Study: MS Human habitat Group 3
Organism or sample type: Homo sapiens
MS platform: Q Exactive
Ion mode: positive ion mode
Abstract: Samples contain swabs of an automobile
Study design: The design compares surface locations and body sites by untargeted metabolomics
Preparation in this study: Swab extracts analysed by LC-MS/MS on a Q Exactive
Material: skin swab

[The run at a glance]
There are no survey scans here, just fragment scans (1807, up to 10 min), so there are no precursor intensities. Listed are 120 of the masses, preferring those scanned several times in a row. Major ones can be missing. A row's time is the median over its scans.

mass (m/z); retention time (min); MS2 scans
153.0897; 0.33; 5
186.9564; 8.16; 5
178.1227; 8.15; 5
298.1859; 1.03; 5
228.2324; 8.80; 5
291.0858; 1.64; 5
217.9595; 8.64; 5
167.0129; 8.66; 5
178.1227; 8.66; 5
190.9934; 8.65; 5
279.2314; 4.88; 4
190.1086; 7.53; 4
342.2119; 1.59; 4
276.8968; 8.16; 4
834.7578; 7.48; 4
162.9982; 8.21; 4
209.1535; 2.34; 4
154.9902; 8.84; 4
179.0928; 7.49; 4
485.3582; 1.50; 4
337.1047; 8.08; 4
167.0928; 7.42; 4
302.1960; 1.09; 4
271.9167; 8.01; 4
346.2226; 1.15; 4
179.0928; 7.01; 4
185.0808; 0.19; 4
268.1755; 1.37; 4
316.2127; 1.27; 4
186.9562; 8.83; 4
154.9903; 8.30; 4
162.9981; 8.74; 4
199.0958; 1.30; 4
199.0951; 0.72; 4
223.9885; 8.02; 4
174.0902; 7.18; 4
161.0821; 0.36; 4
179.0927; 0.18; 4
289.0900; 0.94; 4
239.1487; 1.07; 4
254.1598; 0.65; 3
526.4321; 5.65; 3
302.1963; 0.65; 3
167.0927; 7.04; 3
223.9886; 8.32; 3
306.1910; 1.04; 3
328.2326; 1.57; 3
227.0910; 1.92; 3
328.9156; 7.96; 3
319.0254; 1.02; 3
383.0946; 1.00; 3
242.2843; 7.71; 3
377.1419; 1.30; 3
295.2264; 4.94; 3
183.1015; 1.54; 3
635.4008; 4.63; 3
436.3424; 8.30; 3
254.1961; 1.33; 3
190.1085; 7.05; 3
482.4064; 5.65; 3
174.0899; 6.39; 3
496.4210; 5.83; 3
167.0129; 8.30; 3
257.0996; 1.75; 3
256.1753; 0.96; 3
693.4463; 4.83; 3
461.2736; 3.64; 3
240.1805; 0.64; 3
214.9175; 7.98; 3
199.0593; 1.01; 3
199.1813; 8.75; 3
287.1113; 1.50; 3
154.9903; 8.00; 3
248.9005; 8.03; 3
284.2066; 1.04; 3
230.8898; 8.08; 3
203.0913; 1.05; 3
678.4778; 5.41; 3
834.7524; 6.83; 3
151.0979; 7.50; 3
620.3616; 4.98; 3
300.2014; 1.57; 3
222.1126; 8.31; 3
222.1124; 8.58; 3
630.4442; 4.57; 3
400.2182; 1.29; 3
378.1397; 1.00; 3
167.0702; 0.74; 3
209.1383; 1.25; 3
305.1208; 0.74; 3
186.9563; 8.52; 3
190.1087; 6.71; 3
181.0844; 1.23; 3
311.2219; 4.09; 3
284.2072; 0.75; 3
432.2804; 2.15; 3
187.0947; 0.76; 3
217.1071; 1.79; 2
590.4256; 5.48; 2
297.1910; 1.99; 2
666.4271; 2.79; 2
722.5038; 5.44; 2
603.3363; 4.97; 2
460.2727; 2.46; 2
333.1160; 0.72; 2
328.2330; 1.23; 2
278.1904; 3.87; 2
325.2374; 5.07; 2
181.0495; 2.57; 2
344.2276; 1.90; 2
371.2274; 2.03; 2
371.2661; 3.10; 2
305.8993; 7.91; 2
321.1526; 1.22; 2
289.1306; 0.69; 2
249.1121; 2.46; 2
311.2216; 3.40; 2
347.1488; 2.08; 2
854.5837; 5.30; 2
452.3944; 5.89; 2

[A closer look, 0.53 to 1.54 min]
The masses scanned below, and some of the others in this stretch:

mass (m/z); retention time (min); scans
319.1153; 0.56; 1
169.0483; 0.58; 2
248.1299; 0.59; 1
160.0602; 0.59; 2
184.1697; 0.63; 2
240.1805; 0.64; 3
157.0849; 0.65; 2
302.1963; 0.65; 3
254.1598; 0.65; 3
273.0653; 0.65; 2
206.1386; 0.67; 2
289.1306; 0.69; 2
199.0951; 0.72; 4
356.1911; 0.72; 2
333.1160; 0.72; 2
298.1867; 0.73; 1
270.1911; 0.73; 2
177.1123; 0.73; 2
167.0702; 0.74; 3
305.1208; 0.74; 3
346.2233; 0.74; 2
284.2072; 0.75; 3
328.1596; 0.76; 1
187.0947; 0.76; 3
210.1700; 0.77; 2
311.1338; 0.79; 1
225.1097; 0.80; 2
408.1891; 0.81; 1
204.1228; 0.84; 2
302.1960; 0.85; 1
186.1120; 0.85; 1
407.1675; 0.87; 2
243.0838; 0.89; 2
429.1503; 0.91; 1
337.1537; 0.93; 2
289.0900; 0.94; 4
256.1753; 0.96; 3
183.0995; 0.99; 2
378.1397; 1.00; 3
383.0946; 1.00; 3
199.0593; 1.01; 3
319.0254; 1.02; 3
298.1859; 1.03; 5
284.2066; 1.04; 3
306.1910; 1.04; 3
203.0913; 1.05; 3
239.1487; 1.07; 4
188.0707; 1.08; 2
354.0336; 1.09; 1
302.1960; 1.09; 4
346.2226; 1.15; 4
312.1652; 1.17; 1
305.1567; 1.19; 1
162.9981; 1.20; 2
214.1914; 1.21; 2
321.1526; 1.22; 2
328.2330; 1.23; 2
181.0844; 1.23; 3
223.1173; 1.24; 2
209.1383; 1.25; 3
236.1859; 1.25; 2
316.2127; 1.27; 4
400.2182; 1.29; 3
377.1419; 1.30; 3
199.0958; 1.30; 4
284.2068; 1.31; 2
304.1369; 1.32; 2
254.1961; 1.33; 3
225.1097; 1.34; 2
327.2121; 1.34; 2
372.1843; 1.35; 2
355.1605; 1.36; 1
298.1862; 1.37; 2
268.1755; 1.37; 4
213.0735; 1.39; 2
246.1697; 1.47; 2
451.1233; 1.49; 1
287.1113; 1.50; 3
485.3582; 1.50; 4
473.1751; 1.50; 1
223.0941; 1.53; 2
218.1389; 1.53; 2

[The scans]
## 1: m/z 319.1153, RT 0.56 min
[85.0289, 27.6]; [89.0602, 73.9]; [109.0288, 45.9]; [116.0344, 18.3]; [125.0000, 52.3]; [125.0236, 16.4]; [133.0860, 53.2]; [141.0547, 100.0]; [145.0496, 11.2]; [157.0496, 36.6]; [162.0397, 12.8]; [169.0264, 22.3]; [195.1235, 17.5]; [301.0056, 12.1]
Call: Likely formula C10H23O9P ([M+H]+, ion C10H24O9P+).
Chance of each structure for C10H23O9P [M+H]+: O=P(O)(O)OCCOCCOCCOCCOCCO (in silico) (0.21); other (0.79)
Peaks: m/z 85.0289 C4H5O2+; m/z 89.0602 C4H9O2+; m/z 109.0288 C6H5O2+; m/z 125.0000 C2H6O4P+; m/z 125.0236 C6H5O3+; m/z 141.0547 C7H9O3+; m/z 145.0496 C6H9O4+; m/z 157.0496 C7H9O4+; m/z 169.0264 C4H10O5P+; m/z 195.1235 C8H19O5+

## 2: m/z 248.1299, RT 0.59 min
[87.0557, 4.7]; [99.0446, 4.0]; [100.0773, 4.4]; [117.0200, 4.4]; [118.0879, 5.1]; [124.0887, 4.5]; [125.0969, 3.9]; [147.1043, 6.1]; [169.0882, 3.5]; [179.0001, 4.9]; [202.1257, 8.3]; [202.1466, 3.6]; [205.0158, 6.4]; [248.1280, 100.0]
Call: Precursor loses CH2O2 to 202.1257. Low-mass fragments fit 125.0969 C8H13O+, 99.0446 C5H7O2+. No formula scored well. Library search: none.

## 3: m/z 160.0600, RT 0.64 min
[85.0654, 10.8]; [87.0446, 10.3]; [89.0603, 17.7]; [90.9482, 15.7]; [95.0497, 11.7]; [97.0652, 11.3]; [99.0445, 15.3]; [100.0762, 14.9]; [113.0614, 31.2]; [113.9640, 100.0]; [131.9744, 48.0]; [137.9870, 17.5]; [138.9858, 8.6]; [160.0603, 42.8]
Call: Low-mass fragments fit 100.0762 C5H10NO+, 99.0445 C5H7O2+, 97.0652 C6H9O+, 95.0497 C6H7O+, 89.0603 C4H9O2+, 87.0446 C4H7O2+, 85.0654 C5H9O+. No formula scored well. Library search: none.

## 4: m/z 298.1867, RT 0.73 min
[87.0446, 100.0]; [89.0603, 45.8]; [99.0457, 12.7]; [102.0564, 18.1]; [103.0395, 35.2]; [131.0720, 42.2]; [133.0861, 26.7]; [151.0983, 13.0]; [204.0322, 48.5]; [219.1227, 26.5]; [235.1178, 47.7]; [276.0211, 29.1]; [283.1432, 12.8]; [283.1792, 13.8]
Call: Likely formula C12H24O7 ([M+NH4]+, ion C12H28NO7+). A better scan would help confirm this.
Chance of each structure for C12H24O7 [M+NH4]+: CCOC(=O)COCCOCCOCCOCCO (0.39); other (0.61)
Peaks: m/z 87.0446 C4H7O2+; m/z 89.0603 C4H9O2+; m/z 103.0395 C4H7O3+; m/z 219.1227 C10H19O5+; m/z 235.1178 C10H19O6+

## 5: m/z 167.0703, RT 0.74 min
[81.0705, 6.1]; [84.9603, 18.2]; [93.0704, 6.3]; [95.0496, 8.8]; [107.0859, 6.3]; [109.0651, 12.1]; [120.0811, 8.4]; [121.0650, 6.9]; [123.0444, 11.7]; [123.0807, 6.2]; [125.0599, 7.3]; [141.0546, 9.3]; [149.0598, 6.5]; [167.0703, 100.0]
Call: Precursor loses H2O to 149.0598, C2H2O to 125.0599, CH2O2 to 121.0650, C2H2O3 to 93.0704. Low-mass fragments fit 125.0599 C7H9O2+, 123.0807 C8H11O+, 123.0444 C7H7O2+, 121.0650 C8H9O+, 109.0651 C7H9O+, 107.0859 C8H11+, 95.0496 C6H7O+, 93.0704 C7H9+, 81.0705 C6H9+. No formula scored well. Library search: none.

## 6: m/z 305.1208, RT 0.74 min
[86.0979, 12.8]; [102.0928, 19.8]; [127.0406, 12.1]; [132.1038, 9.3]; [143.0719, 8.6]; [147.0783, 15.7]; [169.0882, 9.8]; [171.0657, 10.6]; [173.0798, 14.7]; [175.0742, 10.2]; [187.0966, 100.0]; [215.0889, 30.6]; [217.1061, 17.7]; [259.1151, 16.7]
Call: Precursor loses CH2O2 to 259.1151, C5H8O4 to 173.0798. No formula scored well. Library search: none.

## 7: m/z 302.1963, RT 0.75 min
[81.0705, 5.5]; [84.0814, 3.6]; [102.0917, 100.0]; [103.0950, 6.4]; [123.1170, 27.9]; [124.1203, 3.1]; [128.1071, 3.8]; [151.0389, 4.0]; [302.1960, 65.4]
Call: Tentatively CC1(C)CC(OC(=O)CCC(=O)O)CC(C)(C)N1CCO (C15H27NO5, [M+H]+).
Chance of each structure for C15H27NO5 [M+H]+: CC1(C)CC(OC(=O)CCC(=O)O)CC(C)(C)N1CCO (0.66); CC1(C)CC(O)CC(C)(C)N1CCOC(=O)CCC(=O)O (0.05); CCON1C(C)(C)CC(OC(=O)CCC(=O)O)CC1(C)C (0.04); CC(O)N1C(C)(C)CC(OC(=O)CCC(=O)O)CC1(C)C (0.03); other (0.22)
Peaks: m/z 81.0705 C6H9+; m/z 102.0917 C5H12NO+; m/z 123.1170 C9H15+; m/z 151.0389 C8H7O3+; m/z 302.1960 C15H28NO5+ (precursor)

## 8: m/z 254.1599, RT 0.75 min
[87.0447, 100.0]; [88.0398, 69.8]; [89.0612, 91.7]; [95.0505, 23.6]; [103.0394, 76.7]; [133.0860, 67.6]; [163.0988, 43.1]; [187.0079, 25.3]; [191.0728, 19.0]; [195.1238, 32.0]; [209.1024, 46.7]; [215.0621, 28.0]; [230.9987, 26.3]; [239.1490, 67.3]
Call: Best ion formula, uncertain: C10H24NO6+.
Peaks: m/z 87.0447 C4H7O2+; m/z 103.0394 C4H7O3+; m/z 163.0988 C10H13NO+•; m/z 195.1238 C8H19O5+ (loss of C2H5NO); m/z 209.1024 C8H17O6+ (loss of C2H7N)

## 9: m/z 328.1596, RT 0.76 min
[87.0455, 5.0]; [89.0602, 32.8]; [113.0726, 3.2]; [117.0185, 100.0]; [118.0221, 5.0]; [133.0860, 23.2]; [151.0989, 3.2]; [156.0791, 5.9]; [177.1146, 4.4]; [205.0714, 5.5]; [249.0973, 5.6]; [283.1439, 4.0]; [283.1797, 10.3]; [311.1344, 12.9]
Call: Tentatively O=C(O)C(=O)OCCOCCOCCOCCOCCO (C12H22O9, [M+NH4]+). Class: Carboxylic acids and derivatives.
Chance of each structure for C12H22O9 [M+NH4]+: O=C(O)C(=O)OCCOCCOCCOCCOCCO (0.67); other (0.33)
Peaks: m/z 89.0602 C4H9O2+; m/z 117.0185 C4H5O4+; m/z 249.0973 C10H17O7+; m/z 311.1344 C12H23O9+ (loss of NH3)

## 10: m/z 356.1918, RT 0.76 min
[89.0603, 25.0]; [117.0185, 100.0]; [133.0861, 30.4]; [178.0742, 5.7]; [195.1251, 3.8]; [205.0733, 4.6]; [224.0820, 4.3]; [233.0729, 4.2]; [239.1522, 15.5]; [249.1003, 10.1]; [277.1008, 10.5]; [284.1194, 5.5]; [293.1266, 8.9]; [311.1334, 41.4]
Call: Best ion formula, uncertain: C14H30NO9+.
Peaks: m/z 89.0603 C4H9O2+; m/z 117.0185 C4H5O4+; m/z 239.1522 C13H21NO3+•; m/z 311.1334 C12H23O9+ (loss of C2H7N)

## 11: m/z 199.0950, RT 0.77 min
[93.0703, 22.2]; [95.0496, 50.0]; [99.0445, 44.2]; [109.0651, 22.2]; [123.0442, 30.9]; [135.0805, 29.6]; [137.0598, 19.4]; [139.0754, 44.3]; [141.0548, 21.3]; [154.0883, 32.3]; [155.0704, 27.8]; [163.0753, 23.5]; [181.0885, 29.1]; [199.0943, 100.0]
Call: Precursor loses 2 H2O to 163.0753, C2H4O2 to 139.0754, CH2O2 + H2O to 135.0805. Low-mass fragments fit 155.0704 C8H11O3+, 141.0548 C7H9O3+, 135.0805 C9H11O+, 123.0442 C7H7O2+, 109.0651 C7H9O+, 99.0445 C5H7O2+, 95.0496 C6H7O+, 93.0703 C7H9+. No formula scored well. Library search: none.

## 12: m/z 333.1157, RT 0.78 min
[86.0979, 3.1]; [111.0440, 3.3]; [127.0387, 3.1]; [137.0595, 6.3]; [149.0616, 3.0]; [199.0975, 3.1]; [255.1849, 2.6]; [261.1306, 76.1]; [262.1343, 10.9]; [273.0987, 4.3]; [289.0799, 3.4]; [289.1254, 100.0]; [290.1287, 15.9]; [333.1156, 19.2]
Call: Comes out with scan 9, and the two masses fit one molecule, C12H22O9, as [M+NH4]+ there and [M+Na]+ here. Tentatively O=C(O)C(=O)OCCOCCOCCOCCOCCO (C12H22O9, [M+Na]+).
Chance of each structure for C12H22O9 [M+Na]+: O=C(O)C(=O)OCCOCCOCCOCCOCCO (0.63); other (0.37)
Peaks: m/z 137.0595 C8H9O2+; m/z 261.1306 C10H22NaO6+ (loss of C2O3); m/z 289.1254 C11H22NaO7+ (loss of CO2); m/z 333.1156 C12H22NaO9+ (precursor)

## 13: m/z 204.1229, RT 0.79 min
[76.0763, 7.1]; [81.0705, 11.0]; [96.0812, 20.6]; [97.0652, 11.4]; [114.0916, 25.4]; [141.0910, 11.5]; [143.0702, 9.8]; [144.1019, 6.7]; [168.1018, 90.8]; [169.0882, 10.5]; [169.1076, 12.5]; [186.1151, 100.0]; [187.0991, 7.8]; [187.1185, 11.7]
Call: Ion formula C9H18NO4+; adduct and structure open.
Peaks: m/z 76.0763 C3H10NO+; m/z 81.0705 C6H9+; m/z 96.0812 C6H10N+; m/z 97.0652 C6H9O+; m/z 114.0916 C6H12NO+ (loss of C3H6O3); m/z 141.0910 C8H13O2+ (loss of CH5NO2); m/z 143.0702 C7H11O3+ (loss of C2H7NO); m/z 144.1019 C7H14NO2+ (loss of C2H4O2); m/z 168.1018 C9H14NO2+ (loss of 2 H2O)

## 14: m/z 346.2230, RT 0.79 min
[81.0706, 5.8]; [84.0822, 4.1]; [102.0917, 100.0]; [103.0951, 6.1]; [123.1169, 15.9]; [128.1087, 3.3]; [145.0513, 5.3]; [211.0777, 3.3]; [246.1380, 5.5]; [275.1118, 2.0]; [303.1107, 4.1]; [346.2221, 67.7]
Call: Best ion formula, uncertain: C17H32NO6+. This spectrum alone may not be enough to confirm it.
Chance of each structure for C17H31NO6 [M+H]+: CC1(C)CC(O)CC(C)(C)N1CCOC(=O)CCC(=O)OCCO (in silico) (0.09); COC(=O)CC(OCCN1C(C)(C)CC(O)CC1(C)C)C(=O)OC (0.03); other (0.88)
Peaks: m/z 81.0706 C6H9+; m/z 102.0917 C5H12NO+; m/z 123.1169 C9H15+; m/z 346.2221 C17H32NO6+ (precursor)

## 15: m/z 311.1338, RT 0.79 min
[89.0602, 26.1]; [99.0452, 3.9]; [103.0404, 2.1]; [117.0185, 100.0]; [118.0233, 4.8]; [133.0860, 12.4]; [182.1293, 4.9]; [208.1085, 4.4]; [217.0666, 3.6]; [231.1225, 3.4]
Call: Elutes with scan 9, and the two masses fit one molecule, C12H22O9, as [M+NH4]+ there and [M+H]+ here. The ion is then C12H23O9+.
Peaks: m/z 89.0602 C4H9O2+; m/z 117.0185 C4H5O4+

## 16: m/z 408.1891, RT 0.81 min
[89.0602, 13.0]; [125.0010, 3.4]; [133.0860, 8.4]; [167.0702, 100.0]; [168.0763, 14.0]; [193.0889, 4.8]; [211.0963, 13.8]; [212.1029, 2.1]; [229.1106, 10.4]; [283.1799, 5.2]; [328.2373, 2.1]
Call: Low-mass fragments fit 89.0602 C4H9O2+. No formula scored well. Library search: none.

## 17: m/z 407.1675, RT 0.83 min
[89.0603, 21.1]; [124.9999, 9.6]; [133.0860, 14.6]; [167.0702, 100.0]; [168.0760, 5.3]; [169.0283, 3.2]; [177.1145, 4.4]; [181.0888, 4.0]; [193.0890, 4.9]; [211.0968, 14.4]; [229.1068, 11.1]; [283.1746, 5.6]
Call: Likely formula C14H31O11P ([M+H]+, ion C14H32O11P+).
Chance of each structure for C14H31O11P [M+H]+: O=P(O)(O)OCCOCCOCCOCCOCCOCCOCCO (in silico) (0.20); other (0.80)
Peaks: m/z 89.0603 C4H9O2+; m/z 124.9999 C2H6O4P+; m/z 167.0702 C9H11O3+; m/z 211.0968 C11H15O4+; m/z 229.1068 C11H17O5+; m/z 283.1746 C12H27O7+

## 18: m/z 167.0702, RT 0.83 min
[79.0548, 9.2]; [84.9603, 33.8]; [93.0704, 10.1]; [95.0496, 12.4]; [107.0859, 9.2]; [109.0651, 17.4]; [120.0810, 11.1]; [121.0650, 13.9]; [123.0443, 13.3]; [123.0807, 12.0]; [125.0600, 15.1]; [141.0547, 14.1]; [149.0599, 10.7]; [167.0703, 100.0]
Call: Precursor loses H2O to 149.0599, C2H2O to 125.0600, CO2 to 123.0807, CH2O2 to 121.0650. Low-mass fragments fit 141.0547 C7H9O3+, 125.0600 C7H9O2+, 123.0807 C8H11O+, 123.0443 C7H7O2+, 121.0650 C8H9O+, 109.0651 C7H9O+, 107.0859 C8H11+, 95.0496 C6H7O+, 93.0704 C7H9+, 79.0548 C6H7+. No formula scored well. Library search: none.

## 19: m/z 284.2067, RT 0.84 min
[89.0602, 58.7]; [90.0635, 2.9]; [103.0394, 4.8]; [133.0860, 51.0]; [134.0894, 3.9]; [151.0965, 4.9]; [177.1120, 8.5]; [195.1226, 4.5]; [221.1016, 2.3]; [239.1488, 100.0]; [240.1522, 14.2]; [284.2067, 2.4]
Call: Tentatively 3,6,9,12,15-Pentaoxaheptadecan-1-ol, CCOCCOCCOCCOCCOCCO (C12H26O6, [M+NH4]+). Class: Organooxygen compounds.
Chance of each structure for C12H26O6 [M+NH4]+: 3,6,9,12,15-Pentaoxaheptadecan-1-ol, CCOCCOCCOCCOCCOCCO (0.55); other (0.45)
Peaks: m/z 89.0602 C4H9O2+; m/z 103.0394 C4H7O3+; m/z 151.0965 C6H15O4+; m/z 195.1226 C8H19O5+ (loss of C4H11NO); m/z 239.1488 C10H23O6+ (loss of C2H7N); m/z 284.2067 C12H30NO6+ (precursor)

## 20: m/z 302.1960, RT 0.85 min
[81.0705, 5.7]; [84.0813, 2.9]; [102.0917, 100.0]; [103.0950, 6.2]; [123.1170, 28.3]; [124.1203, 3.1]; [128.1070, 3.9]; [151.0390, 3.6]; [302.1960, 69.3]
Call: Tentatively CC1(C)CC(OC(=O)CCC(=O)O)CC(C)(C)N1CCO (C15H27NO5, [M+H]+).
Chance of each structure for C15H27NO5 [M+H]+: CC1(C)CC(OC(=O)CCC(=O)O)CC(C)(C)N1CCO (0.66); CC1(C)CC(O)CC(C)(C)N1CCOC(=O)CCC(=O)O (0.05); CCON1C(C)(C)CC(OC(=O)CCC(=O)O)CC1(C)C (0.04); CC(O)N1C(C)(C)CC(OC(=O)CCC(=O)O)CC1(C)C (0.03); other (0.22)
Peaks: m/z 81.0705 C6H9+; m/z 102.0917 C5H12NO+; m/z 123.1170 C9H15+; m/z 302.1960 C15H28NO5+ (precursor)

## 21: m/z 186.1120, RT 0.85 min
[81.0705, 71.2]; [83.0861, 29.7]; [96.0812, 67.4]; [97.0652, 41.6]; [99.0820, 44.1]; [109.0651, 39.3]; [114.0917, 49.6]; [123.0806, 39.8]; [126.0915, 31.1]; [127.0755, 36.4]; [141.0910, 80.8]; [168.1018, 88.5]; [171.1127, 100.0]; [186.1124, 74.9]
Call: Ion formula C9H16NO3+; adduct and structure open.
Peaks: m/z 81.0705 C6H9+; m/z 83.0861 C6H11+; m/z 96.0812 C6H10N+ (loss of C3H6O3); m/z 97.0652 C6H9O+ (loss of C3H7NO2); m/z 109.0651 C7H9O+ (loss of C2H7NO2); m/z 114.0917 C6H12NO+ (loss of C3H4O2); m/z 123.0806 C8H11O+ (loss of CH5NO2); m/z 126.0915 C7H12NO+ (loss of C2H4O2); m/z 127.0755 C7H11O2+ (loss of C2H5NO); m/z 141.0910 C8H13O2+ (loss of CH3NO); m/z 168.1018 C9H14NO2+ (loss of H2O); m/z 186.1124 C9H16NO3+ (precursor)

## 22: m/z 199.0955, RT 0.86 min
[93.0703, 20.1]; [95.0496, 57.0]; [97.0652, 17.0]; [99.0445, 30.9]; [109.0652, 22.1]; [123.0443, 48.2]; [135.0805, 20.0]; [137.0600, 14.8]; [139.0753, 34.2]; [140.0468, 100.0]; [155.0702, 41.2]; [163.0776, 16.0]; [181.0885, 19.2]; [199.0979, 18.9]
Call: Best ion formula, uncertain: C10H15O4+. A better scan would help confirm this.
Peaks: m/z 93.0703 C7H9+; m/z 95.0496 C6H7O+; m/z 97.0652 C6H9O+; m/z 99.0445 C5H7O2+; m/z 109.0652 C7H9O+ (loss of C3H6O3); m/z 123.0443 C7H7O2+ (loss of C3H8O2); m/z 135.0805 C9H11O+ (loss of CH2O2 + H2O); m/z 137.0600 C8H9O2+ (loss of C2H6O2); m/z 139.0753 C8H11O2+ (loss of C2H4O2); m/z 140.0468 C7H8O3+•; m/z 155.0702 C8H11O3+ (loss of C2H4O); m/z 199.0979 C10H15O4+ (precursor)

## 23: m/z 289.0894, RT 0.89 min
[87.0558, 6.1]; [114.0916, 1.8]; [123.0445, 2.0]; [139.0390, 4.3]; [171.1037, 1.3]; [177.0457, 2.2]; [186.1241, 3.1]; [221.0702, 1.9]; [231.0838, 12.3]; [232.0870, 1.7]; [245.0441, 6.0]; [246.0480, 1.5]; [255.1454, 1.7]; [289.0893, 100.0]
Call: Best ion formula, uncertain: C10H18NaO8+. Another ion of the same compound would help confirm this.

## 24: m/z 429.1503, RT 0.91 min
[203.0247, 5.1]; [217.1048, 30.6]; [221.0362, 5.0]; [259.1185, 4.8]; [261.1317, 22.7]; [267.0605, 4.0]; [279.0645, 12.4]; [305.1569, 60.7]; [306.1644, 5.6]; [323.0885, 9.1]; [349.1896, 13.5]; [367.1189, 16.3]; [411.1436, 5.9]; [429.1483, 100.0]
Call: Comes out with scan 17, and the two masses fit one molecule, C14H31O11P, as [M+H]+ there and [M+Na]+ here. That would make the ion C14H31NaO11P+.
Peaks: m/z 217.1048 C8H18NaO5+; m/z 221.0362 C11H10O3P+; m/z 259.1185 C12H19O6+; m/z 261.1317 C10H22NaO6+; m/z 267.0605 C7H17NaO7P+; m/z 305.1569 C12H26NaO7+; m/z 429.1483 C14H31NaO11P+ (precursor)

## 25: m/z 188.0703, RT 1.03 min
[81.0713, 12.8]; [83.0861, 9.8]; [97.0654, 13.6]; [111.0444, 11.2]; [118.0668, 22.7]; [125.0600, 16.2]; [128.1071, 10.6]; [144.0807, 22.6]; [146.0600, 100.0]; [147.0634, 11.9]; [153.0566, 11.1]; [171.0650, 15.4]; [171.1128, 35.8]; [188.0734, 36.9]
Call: Ion formula C11H10NO2+; adduct and structure open.

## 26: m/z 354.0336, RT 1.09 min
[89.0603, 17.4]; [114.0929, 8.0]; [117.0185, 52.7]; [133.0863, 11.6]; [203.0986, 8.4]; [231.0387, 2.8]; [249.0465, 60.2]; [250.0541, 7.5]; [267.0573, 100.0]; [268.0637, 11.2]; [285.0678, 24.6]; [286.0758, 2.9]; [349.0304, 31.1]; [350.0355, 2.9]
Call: Low-mass fragments fit 117.0185 C4H5O4+, 89.0603 C4H9O2+. No formula scored well. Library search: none.

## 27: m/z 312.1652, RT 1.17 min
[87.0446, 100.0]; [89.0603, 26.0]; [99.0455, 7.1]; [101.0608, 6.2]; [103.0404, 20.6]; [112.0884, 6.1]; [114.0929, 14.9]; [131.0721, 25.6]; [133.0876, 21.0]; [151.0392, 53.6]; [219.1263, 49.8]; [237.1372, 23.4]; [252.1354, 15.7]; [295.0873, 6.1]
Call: Low-mass fragments fit 89.0603 C4H9O2+, 87.0446 C4H7O2+. No formula scored well. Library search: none.

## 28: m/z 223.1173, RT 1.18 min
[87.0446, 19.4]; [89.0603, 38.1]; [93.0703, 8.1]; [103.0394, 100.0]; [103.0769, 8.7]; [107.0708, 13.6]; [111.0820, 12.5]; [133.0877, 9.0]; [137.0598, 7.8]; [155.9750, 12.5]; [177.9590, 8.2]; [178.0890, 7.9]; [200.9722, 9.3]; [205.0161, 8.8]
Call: Likely formula C9H18O6 ([M+H]+, ion C9H19O6+). A better scan would help confirm this.
Peaks: m/z 87.0446 C4H7O2+; m/z 89.0603 C4H9O2+; m/z 93.0703 C7H9+; m/z 103.0394 C4H7O3+; m/z 107.0708 C4H11O3+; m/z 137.0598 C8H9O2+

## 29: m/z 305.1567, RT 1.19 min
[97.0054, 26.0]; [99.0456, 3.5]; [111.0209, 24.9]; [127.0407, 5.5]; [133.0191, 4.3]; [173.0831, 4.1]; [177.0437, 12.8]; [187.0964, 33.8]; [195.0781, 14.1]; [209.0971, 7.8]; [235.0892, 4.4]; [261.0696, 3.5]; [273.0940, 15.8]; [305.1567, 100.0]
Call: Tentatively Hexaethylene glycol, OCCOCCOCCOCCOCCOCCO (C12H26O7, [M+Na]+). Another ion of the same compound would help confirm this.
Peaks: m/z 187.0964 C9H15O4+; m/z 305.1567 C12H26NaO7+ (precursor)

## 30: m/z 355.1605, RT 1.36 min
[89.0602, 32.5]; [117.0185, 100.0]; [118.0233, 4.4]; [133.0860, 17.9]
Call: Best ion formula, uncertain: C14H27O10+. Another ion of the same compound would help confirm this.
Peaks: m/z 89.0602 C4H9O2+; m/z 117.0185 C4H5O4+

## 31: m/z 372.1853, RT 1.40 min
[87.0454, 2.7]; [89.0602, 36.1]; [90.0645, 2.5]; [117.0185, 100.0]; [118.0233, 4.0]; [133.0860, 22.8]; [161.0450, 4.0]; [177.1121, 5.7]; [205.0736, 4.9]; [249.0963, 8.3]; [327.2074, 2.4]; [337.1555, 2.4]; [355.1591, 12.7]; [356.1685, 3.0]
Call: Likely formula C14H26O10 ([M+NH4]+, ion C14H30NO10+).
Chance of each structure for C14H26O10 [M+NH4]+: O=C(O)C(=O)OCCOCCOCCOCCOCCOCCO (in silico) (0.22); other (0.78)
Peaks: m/z 89.0602 C4H9O2+; m/z 117.0185 C4H5O4+; m/z 161.0450 C6H9O5+

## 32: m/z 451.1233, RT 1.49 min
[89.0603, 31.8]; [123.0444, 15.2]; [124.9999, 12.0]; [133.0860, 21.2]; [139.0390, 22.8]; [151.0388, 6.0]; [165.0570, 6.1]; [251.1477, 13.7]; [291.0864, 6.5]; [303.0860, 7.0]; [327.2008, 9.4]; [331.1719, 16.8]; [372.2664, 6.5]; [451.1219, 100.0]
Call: Low-mass fragments fit 139.0390 C7H7O3+, 123.0444 C7H7O2+, 89.0603 C4H9O2+. No formula scored well. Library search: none.

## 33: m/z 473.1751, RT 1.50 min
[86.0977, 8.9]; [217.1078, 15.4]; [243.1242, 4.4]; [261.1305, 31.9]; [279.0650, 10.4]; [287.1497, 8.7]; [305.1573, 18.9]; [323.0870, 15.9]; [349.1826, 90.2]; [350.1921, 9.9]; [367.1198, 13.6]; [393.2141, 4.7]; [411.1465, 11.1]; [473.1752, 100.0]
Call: Likely formula C16H35O12P ([M+Na]+, ion C16H35NaO12P+).
Chance of each structure for C16H35O12P [M+Na]+: O=P(O)(O)OCCOCCOCCOCCOCCOCCOCCOCCO (in silico) (0.14); other (0.86)
Peaks: m/z 217.1078 C10H17O5+; m/z 243.1242 C12H19O5+; m/z 261.1305 C10H22NaO6+; m/z 287.1497 C14H23O6+; m/z 305.1573 C12H26NaO7+; m/z 323.0870 C10H21NaO8P+; m/z 349.1826 C14H30NaO8+; m/z 473.1752 C16H35NaO12P+ (precursor)

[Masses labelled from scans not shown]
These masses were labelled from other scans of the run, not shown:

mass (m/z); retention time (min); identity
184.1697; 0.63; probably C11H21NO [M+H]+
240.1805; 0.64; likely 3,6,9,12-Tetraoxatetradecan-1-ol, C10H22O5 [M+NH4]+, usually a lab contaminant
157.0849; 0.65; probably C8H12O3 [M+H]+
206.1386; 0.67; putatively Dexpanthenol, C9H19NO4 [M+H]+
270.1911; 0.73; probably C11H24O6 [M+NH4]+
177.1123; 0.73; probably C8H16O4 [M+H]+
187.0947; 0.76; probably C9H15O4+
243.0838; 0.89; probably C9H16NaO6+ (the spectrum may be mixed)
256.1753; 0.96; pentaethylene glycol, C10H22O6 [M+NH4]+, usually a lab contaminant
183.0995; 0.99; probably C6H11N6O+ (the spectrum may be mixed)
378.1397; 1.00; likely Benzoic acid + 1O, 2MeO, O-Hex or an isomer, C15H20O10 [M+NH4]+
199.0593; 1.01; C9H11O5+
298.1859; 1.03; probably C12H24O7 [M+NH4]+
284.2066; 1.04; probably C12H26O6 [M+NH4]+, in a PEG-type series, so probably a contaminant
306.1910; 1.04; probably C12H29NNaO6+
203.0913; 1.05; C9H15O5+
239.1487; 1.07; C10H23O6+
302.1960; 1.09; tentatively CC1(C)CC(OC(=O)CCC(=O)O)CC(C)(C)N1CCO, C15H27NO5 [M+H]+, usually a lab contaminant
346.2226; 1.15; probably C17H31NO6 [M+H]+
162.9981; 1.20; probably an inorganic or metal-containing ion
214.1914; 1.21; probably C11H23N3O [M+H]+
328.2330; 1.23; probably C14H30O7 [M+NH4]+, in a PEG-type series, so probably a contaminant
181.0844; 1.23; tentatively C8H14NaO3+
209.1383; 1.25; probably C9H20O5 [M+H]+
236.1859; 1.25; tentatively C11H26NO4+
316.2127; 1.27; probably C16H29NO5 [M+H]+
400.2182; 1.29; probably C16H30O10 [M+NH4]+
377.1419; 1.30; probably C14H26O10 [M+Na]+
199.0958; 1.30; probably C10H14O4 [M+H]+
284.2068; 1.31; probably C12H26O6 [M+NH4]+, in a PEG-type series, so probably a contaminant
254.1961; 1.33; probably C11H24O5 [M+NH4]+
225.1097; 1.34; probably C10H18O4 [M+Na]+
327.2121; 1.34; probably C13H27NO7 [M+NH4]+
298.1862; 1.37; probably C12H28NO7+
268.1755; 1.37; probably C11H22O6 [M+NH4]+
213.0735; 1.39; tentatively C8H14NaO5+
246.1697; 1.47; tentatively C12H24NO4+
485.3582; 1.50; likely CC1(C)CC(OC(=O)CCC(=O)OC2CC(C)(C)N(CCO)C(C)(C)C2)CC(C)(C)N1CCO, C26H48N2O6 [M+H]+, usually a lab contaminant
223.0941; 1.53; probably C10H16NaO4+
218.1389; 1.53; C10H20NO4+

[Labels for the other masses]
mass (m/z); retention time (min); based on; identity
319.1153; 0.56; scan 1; probably C10H23O9P [M+H]+
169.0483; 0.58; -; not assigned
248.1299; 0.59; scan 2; not assigned
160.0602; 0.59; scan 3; not assigned
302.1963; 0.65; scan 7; tentatively CC1(C)CC(OC(=O)CCC(=O)O)CC(C)(C)N1CCO, C15H27NO5 [M+H]+, usually a lab contaminant
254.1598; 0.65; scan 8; tentatively C10H24NO6+
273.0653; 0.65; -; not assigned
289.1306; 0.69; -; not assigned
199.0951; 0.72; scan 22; tentatively C10H15O4+
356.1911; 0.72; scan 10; tentatively C14H30NO9+
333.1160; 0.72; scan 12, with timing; probably [M+Na]+ of the molecule that gives 328.1596 (tentatively O=C(O)C(=O)OCCOCCOCCOCCOCCO), usually a lab contaminant
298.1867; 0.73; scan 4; probably C12H24O7 [M+NH4]+
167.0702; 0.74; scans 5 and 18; not assigned
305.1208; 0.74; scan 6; not assigned
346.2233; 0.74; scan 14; tentatively C17H32NO6+
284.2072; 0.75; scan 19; tentatively 3,6,9,12,15-Pentaoxaheptadecan-1-ol, C12H26O6 [M+NH4]+, usually a lab contaminant
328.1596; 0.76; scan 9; tentatively O=C(O)C(=O)OCCOCCOCCOCCOCCO, C12H22O9 [M+NH4]+, usually a lab contaminant
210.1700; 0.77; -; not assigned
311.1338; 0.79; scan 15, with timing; probably [M+H]+ of the molecule that gives 328.1596 (tentatively O=C(O)C(=O)OCCOCCOCCOCCOCCO), usually a lab contaminant
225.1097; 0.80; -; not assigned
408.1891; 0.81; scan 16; not assigned
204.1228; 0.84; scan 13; C9H18NO4+
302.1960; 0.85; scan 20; tentatively CC1(C)CC(OC(=O)CCC(=O)O)CC(C)(C)N1CCO, C15H27NO5 [M+H]+, usually a lab contaminant
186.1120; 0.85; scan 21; C9H16NO3+
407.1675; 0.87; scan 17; probably C14H31O11P [M+H]+
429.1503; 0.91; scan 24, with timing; probably [M+Na]+ of the molecule that gives 407.1675 (C14H31O11P)
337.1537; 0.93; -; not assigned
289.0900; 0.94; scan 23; tentatively C10H18NaO8+
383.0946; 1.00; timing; probably [M+Na]+ of the molecule that gives 378.1397 (likely Benzoic acid + 1O, 2MeO, O-Hex or an isomer)
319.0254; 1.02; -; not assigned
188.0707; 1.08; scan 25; probably C11H10NO2+
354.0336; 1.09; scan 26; not assigned
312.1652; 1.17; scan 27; not assigned
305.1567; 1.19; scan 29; tentatively Hexaethylene glycol, C12H26O7 [M+Na]+, usually a lab contaminant
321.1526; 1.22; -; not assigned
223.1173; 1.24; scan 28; probably C9H18O6 [M+H]+
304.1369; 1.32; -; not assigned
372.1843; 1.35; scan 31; probably C14H26O10 [M+NH4]+
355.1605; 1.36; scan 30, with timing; probably [M+H]+ of the molecule that gives 377.1419 (C14H26O10)
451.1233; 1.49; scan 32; not assigned
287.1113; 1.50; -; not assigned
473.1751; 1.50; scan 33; probably C16H35O12P [M+Na]+

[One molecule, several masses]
- At 0.76 min, 3 masses probably come from one molecule, tentatively O=C(O)C(=O)OCCOCCOCCOCCOCCO (C12H22O9), usually a lab contaminant: 328.1596 [M+NH4]+, 311.1338 [M+H]+ and 333.1160 [M+Na]+.
- At 0.87 min, 2 masses probably come from one molecule, C14H31O11P: 407.1675 [M+H]+ and 429.1503 [M+Na]+.
- At 1.00 min, 2 masses probably come from one molecule, likely Benzoic acid + 1O, 2MeO, O-Hex or an isomer (C15H20O10): 378.1397 [M+NH4]+ and 383.0946 [M+Na]+.
- At 1.30 min, 2 masses probably come from one molecule, C14H26O10: 377.1419 [M+Na]+ and 355.1605 [M+H]+.